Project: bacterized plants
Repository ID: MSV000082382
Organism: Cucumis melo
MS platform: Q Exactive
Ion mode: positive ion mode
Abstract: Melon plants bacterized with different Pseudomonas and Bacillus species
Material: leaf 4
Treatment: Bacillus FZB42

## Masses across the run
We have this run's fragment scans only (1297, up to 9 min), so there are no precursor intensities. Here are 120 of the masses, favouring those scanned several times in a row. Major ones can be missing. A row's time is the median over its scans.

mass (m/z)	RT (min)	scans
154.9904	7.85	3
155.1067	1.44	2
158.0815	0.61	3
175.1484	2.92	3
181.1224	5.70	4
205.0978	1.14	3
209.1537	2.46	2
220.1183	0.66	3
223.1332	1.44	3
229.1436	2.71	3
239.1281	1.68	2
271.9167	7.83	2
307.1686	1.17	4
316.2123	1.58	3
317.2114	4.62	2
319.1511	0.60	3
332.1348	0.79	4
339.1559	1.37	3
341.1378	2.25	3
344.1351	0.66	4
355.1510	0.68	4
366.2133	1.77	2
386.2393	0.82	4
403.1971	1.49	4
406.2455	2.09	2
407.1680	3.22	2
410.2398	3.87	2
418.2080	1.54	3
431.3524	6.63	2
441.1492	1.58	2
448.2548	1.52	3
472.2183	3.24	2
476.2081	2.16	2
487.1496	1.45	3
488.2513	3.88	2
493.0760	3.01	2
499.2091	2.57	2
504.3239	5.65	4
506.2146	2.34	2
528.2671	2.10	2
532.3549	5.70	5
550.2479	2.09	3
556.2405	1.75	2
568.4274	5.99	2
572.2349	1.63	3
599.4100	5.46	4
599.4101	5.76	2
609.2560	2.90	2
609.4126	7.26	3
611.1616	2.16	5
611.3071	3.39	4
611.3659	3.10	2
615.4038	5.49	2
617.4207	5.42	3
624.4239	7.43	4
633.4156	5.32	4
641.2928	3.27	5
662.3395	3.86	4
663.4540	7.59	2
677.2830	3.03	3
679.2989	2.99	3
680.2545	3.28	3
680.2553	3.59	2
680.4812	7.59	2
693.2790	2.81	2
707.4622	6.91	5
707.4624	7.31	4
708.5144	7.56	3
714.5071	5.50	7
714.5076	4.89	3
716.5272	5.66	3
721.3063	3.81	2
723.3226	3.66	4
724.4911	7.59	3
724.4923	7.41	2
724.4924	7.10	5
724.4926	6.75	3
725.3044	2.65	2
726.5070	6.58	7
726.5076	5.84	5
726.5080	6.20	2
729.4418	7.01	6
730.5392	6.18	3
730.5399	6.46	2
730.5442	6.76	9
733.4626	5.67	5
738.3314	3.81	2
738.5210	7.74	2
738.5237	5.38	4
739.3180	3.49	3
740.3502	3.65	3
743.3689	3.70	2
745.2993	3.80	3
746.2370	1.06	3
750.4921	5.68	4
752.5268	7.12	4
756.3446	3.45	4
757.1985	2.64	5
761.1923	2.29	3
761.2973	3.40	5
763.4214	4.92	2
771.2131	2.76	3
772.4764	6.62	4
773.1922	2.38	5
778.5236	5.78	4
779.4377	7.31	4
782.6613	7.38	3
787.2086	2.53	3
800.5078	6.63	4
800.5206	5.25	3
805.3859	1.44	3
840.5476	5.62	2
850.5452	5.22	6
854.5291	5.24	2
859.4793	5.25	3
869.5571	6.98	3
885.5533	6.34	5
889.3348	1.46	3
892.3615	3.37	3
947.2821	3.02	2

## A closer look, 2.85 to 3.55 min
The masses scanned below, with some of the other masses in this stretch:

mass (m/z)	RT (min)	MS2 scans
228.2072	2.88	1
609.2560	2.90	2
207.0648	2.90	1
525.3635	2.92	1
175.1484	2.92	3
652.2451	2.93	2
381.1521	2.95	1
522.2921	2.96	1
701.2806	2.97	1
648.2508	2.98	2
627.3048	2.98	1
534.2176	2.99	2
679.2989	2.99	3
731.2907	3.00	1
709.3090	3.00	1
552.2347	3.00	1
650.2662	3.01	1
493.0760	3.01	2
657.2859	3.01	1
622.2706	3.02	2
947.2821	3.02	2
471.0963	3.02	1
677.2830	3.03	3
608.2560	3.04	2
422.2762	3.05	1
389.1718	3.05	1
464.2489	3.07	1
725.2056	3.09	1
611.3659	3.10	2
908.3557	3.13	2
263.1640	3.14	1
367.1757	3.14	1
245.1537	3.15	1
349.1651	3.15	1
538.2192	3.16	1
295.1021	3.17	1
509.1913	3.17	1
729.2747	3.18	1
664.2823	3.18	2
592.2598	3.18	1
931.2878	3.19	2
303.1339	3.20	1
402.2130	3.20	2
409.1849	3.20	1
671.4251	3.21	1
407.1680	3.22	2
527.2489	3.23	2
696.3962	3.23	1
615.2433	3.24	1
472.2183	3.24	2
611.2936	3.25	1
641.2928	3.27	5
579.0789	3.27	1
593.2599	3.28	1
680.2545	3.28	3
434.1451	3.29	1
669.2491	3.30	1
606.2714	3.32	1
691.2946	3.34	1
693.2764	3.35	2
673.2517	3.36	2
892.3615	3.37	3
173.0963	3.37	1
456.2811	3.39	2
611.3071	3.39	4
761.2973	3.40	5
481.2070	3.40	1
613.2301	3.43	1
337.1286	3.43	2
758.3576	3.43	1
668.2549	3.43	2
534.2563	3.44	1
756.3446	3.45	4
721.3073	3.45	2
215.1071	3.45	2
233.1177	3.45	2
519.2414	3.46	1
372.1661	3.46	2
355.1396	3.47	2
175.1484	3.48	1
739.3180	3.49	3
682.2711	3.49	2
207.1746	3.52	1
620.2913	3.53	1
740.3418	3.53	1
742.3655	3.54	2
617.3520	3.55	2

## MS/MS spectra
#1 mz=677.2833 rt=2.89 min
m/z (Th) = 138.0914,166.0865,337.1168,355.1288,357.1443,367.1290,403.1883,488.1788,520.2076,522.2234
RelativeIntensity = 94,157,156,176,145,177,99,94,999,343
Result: C35H41N4O10+; most likely C35H40N4O10 as [M+H]+. No structure assigned. (p = 0.92) Likely class: Tetrapyrroles and derivatives.

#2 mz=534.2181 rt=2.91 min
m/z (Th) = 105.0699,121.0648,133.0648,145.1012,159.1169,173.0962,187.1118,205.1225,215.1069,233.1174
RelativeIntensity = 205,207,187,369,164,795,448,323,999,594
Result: C23H36NO13+; most likely C23H32O13 as [M+NH4]+. No structure assigned. (p = 1.00)

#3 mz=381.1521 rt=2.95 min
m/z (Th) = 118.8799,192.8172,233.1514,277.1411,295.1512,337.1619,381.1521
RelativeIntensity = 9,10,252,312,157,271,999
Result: C17H26NaO8+; most likely C17H26O8 as [M+Na]+. No structure assigned. (p = 0.98)

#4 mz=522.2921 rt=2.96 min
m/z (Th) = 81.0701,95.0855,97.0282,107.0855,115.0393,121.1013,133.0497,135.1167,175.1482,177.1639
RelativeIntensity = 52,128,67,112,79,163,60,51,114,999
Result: C24H44NO11+; most likely C24H40O11 as [M+NH4]+. No structure assigned. (p = 0.99)

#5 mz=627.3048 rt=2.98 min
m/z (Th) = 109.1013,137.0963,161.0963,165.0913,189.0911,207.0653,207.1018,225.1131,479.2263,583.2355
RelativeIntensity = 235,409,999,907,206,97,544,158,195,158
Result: Fragments with one fitting formula: 109.1013 C8H13+.

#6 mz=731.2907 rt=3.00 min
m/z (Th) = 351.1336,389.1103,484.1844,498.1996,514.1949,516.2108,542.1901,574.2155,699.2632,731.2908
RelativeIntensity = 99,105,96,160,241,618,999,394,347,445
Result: Level 4: C29H51N2O17S+.

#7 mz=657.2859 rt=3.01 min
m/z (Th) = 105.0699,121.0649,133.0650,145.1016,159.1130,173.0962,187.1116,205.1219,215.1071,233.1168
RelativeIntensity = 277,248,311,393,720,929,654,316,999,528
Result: Fragments with one fitting formula: 145.1016 C11H13+, 105.0699 C8H9+.

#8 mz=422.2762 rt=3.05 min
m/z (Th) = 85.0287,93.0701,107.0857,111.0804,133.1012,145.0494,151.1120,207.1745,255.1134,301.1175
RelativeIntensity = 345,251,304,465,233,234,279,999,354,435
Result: Fragments with one fitting formula: 133.1012 C10H13+, 107.0857 C8H11+, 93.0701 C7H9+, 85.0287 C4H5O2+.

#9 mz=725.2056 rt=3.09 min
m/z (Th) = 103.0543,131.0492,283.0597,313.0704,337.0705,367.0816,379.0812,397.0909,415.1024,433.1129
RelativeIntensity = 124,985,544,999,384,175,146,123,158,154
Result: C36H37O16+; most likely C36H36O16 as [M+H]+. No structure assigned. (p = 0.94). Likely class: Flavonoids.
Possible structures for C36H36O16 [M+H]+ (probability): O=C(C=Cc1ccccc1)OCC1OC(OC2C(c3c(O)cc4oc(-c5ccc(O)cc5)cc(=O)c4c3O)OC(CO)C(O)C2O)C(O)C(O)C1O (in silico): 9% | O=C(C=Cc1ccccc1)OCC1OC(Oc2cc3oc(-c4ccc(O)cc4)cc(=O)c3c(O)c2C2OC(CO)C(O)C(O)C2O)C(O)C(O)C1O (in silico): 7% | not listed: 84%

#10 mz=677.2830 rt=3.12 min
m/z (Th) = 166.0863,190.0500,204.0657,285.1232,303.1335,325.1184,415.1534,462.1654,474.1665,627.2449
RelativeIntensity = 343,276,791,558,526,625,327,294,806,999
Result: C35H41N4O10+; most likely C35H40N4O10 as [M+H]+. No structure assigned. (p = 0.99) Likely class: Tetrapyrroles and derivatives.

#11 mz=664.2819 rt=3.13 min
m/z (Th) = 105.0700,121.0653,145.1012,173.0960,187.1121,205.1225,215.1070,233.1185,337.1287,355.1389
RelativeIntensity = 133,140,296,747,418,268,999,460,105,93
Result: C29H46NO16+; most likely C29H42O16 as [M+NH4]+. No structure assigned. (p = 0.93)

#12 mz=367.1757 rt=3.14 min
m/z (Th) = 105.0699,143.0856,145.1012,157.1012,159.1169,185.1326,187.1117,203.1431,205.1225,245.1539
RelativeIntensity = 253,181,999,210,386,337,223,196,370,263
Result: The ion is C19H27O7+. (p = 0.99)

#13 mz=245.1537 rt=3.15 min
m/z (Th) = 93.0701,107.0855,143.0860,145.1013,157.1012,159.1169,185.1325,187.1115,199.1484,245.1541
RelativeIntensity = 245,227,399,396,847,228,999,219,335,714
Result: The ion is C16H21O2+. (p = 1.00)

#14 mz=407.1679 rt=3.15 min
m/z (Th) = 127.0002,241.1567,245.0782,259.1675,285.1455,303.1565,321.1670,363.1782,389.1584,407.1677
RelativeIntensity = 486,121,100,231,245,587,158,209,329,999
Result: C19H28NaO8+; most likely C19H28O8 as [M+Na]+. No structure assigned. (p = 0.99)

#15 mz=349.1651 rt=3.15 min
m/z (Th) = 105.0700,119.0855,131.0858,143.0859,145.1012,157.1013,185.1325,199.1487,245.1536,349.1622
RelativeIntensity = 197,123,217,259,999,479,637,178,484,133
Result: Ion formula probably C19H25O6+. (p = 0.51)

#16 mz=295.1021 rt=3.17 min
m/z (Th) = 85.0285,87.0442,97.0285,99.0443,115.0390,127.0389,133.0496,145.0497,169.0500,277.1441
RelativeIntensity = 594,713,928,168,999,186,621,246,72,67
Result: The ion is C11H19O9+. (p = 1.00)

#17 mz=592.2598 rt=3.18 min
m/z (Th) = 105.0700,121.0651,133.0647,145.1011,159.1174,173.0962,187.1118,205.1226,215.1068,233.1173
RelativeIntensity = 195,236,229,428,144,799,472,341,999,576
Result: The ion is C26H42NO14+. (p = 0.95)

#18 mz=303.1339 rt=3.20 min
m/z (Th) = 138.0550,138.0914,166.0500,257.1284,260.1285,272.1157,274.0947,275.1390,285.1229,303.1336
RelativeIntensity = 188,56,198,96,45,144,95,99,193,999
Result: C16H19N2O4+; most likely C16H18N2O4 as [M+H]+. No structure assigned. (p = 0.86)

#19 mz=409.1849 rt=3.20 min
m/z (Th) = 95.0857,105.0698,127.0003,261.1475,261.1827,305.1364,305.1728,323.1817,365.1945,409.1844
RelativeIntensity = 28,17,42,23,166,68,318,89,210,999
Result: C19H30NaO8+; most likely C19H30O8 as [M+Na]+. No structure assigned. (p = 0.97)

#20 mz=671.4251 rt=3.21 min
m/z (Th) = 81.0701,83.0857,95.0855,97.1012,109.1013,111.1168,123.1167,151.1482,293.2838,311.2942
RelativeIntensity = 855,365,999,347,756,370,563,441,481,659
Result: C32H63O14+; most likely C32H62O14 as [M+H]+. No structure assigned. (p = 0.95)

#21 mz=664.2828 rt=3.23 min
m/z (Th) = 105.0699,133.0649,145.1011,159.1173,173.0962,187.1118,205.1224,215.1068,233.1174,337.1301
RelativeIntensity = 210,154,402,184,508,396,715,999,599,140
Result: C29H46NO16+; most likely C29H42O16 as [M+NH4]+. No structure assigned. (p = 0.94)

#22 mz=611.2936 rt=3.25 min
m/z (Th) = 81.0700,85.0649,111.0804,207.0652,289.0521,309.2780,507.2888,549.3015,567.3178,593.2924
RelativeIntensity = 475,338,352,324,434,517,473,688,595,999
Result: Fragments with one fitting formula: 81.0700 C6H9+.

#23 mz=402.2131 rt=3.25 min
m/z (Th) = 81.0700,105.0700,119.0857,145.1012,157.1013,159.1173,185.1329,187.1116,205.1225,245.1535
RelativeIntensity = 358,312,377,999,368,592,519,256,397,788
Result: Elutes with scan 14, and the two masses fit one molecule, C19H28O8, as [M+Na]+ there and [M+NH4]+ here. So this ion is probably C19H32NO8+.

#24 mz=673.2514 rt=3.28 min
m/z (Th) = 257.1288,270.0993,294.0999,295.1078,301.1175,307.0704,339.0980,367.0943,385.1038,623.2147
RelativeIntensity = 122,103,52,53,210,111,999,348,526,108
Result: C35H37N4O10+; most likely C35H36N4O10 as [M+H]+. No structure assigned. (p = 0.96) Likely class: Tetrapyrroles and derivatives.

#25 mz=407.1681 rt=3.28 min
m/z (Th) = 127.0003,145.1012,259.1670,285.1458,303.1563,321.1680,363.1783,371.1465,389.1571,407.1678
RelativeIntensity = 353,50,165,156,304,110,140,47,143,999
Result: C19H28NaO8+; most likely C19H28O8 as [M+Na]+. No structure assigned. (p = 0.99)

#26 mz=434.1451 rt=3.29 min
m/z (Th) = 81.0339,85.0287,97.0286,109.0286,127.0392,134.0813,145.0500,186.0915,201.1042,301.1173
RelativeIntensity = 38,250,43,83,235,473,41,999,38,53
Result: C21H24NO9+; most likely C21H23NO9 as [M+H]+. No structure assigned. (p = 0.93).
Possible structures for C21H23NO9 [M+H]+ (probability): O=C(O)CC(=O)OCC1OC(Oc2ccc(Nc3ccccc3)cc2)C(O)C(O)C1O (in silico): 15% | not listed: 85%

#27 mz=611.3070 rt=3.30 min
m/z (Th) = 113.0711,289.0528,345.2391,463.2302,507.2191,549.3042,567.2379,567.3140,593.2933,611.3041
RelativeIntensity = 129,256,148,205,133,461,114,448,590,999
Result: C29H48NaO12+; most likely C29H48O12 as [M+Na]+. No structure assigned. (p = 0.93) Likely class: Prenol lipids.

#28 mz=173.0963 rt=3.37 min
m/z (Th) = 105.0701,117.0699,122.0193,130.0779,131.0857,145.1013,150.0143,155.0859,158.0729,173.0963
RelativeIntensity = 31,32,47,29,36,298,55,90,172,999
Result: The ion is C12H13O+. (p = 0.99)

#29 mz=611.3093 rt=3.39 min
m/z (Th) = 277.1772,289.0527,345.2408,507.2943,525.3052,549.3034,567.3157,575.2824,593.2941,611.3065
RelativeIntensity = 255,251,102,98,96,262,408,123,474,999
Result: C29H48NaO12+; most likely C29H48O12 as [M+Na]+. No structure assigned. (p = 0.96) Likely class: Prenol lipids.

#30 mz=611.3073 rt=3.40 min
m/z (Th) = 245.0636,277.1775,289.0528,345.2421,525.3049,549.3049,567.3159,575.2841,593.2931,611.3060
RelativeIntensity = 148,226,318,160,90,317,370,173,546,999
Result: C29H48NaO12+; most likely C29H48O12 as [M+Na]+. No structure assigned. (p = 0.97) Likely class: Prenol lipids.

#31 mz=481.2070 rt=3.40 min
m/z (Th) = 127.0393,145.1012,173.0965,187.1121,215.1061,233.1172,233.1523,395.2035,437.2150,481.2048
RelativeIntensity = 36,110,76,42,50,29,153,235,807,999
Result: C22H34NaO10+; most likely C22H34O10 as [M+Na]+. No structure assigned. (p = 0.94).
Possible structures for C22H34O10 [M+Na]+ (probability): CC1=CC(=O)CC(C)(C)C1CCC(C)OC1OC(COC(=O)CC(=O)O)C(O)C(O)C1O: 29% | not listed: 71%

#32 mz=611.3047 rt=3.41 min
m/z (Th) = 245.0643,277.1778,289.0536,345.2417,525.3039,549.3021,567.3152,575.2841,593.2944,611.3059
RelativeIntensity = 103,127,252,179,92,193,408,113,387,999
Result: C29H48NaO12+; most likely C29H48O12 as [M+Na]+. No structure assigned. (p = 0.97) Likely class: Prenol lipids.

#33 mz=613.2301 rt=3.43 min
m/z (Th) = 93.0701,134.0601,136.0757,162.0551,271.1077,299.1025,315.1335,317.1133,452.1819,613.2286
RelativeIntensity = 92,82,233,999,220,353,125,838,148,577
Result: Fragments with one fitting formula: 93.0701 C7H9+. Formula candidates: C33H33N4O8+ 0.15.

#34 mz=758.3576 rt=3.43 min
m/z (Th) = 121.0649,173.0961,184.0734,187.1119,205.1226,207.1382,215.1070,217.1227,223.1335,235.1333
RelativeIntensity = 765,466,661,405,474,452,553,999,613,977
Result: Formula candidates: C36H56NO16+ 0.25.

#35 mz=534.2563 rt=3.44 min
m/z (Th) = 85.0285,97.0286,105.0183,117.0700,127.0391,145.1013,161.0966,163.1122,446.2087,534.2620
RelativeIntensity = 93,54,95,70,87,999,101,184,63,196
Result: Fragments with one fitting formula: 163.1122 C11H15O+, 145.1013 C11H13+, 117.0700 C9H9+, 105.0183 C3H5O4+, 85.0285 C4H5O2+. Formula candidates: C24H40NO12+ 0.60. The first would be C24H36O12 as [M+NH4]+.

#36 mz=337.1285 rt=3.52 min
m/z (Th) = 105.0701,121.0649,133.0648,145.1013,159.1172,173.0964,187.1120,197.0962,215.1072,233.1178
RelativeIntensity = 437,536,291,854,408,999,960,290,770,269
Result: C17H21O7+; most likely C17H20O7 as [M+H]+. No structure assigned. (p = 0.81)

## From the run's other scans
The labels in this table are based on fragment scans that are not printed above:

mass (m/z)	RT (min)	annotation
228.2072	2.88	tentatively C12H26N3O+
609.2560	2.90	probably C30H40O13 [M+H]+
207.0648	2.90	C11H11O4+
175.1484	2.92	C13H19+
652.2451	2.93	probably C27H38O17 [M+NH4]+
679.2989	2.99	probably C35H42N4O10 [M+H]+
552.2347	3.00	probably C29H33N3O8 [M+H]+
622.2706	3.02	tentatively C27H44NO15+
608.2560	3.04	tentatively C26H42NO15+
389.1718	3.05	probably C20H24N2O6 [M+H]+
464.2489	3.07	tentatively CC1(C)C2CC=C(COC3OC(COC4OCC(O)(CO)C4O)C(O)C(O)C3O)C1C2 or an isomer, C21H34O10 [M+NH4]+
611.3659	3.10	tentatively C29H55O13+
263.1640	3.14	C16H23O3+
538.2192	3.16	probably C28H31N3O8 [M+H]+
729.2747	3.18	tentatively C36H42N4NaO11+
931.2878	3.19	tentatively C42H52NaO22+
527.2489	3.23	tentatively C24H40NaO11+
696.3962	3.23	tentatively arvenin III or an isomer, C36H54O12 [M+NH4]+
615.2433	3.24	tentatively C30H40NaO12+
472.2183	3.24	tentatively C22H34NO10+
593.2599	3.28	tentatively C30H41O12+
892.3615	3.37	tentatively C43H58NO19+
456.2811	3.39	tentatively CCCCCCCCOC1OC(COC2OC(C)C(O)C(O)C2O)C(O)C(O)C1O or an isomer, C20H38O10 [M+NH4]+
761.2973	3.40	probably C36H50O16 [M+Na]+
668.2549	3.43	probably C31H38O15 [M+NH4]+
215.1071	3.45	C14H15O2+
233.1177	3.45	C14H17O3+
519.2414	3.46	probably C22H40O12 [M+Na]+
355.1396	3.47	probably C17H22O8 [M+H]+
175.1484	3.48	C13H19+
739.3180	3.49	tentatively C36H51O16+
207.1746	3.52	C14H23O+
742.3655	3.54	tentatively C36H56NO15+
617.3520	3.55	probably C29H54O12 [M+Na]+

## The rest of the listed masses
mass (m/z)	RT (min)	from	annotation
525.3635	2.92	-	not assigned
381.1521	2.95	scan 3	probably C17H26O8 [M+Na]+
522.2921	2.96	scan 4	probably C24H40O11 [M+NH4]+
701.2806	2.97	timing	probably [M+Na]+ of the molecule that gives 679.2989 (C35H42N4O10)
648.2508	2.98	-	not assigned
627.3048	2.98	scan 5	not assigned
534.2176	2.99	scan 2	probably C23H32O13 [M+NH4]+
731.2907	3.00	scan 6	C29H51N2O17S+
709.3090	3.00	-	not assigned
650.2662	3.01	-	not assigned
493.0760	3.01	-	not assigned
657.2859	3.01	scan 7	not assigned
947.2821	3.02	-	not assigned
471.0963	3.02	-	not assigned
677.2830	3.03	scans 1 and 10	probably C35H40N4O10 [M+H]+
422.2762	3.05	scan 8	not assigned
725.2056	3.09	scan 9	probably C36H36O16 [M+H]+
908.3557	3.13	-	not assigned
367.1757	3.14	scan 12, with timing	probably [M+H-H2O]+ of the molecule that gives 402.2130 (C19H28O8)
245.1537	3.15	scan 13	C16H21O2+
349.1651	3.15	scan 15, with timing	probably [M+H-2H2O]+ of the molecule that gives 402.2130 (C19H28O8)
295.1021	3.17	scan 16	C11H19O9+
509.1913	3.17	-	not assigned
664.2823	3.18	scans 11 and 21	probably C29H42O16 [M+NH4]+
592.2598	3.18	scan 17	C26H42NO14+
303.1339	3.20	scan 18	probably C16H18N2O4 [M+H]+
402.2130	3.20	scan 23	probably C19H28O8 [M+NH4]+
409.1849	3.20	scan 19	probably C19H30O8 [M+Na]+
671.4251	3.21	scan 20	probably C32H62O14 [M+H]+
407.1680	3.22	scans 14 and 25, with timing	probably [M+Na]+ of the molecule that gives 402.2130 (C19H28O8)
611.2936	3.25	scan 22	not assigned
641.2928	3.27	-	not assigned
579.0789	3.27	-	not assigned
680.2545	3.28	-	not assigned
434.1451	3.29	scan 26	probably C21H23NO9 [M+H]+
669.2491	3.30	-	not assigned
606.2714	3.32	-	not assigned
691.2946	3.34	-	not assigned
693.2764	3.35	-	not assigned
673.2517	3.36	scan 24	probably C35H36N4O10 [M+H]+
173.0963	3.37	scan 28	C12H13O+
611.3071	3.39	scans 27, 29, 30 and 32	probably C29H48O12 [M+Na]+
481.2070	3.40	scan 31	probably C22H34O10 [M+Na]+
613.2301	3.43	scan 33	not assigned
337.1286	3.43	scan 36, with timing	probably [M+H-H2O]+ of the molecule that gives 355.1396 (C17H22O8)
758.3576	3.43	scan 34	not assigned
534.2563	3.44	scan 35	not assigned
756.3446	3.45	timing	probably [M+NH4]+ of the molecule that gives 761.2973 (C36H50O16)
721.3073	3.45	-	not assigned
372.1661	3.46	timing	probably [M+NH4]+ of the molecule that gives 355.1396 (C17H22O8)
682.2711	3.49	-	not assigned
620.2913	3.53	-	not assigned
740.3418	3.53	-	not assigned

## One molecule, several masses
- At 2.99 min, 2 masses probably come from one molecule, C35H42N4O10: 679.2989 [M+H]+ and 701.2806 [M+Na]+.
- At 3.20 min, 4 masses probably come from one molecule, C19H28O8: 402.2130 [M+NH4]+, 407.1680 [M+Na]+, 367.1757 [M+H-H2O]+ and 349.1651 [M+H-2H2O]+.
- At 3.40 min, 2 masses probably come from one molecule, C36H50O16: 761.2973 [M+Na]+ and 756.3446 [M+NH4]+.
- At 3.47 min, 3 masses probably come from one molecule, C17H22O8: 355.1396 [M+H]+, 372.1661 [M+NH4]+ and 337.1286 [M+H-H2O]+.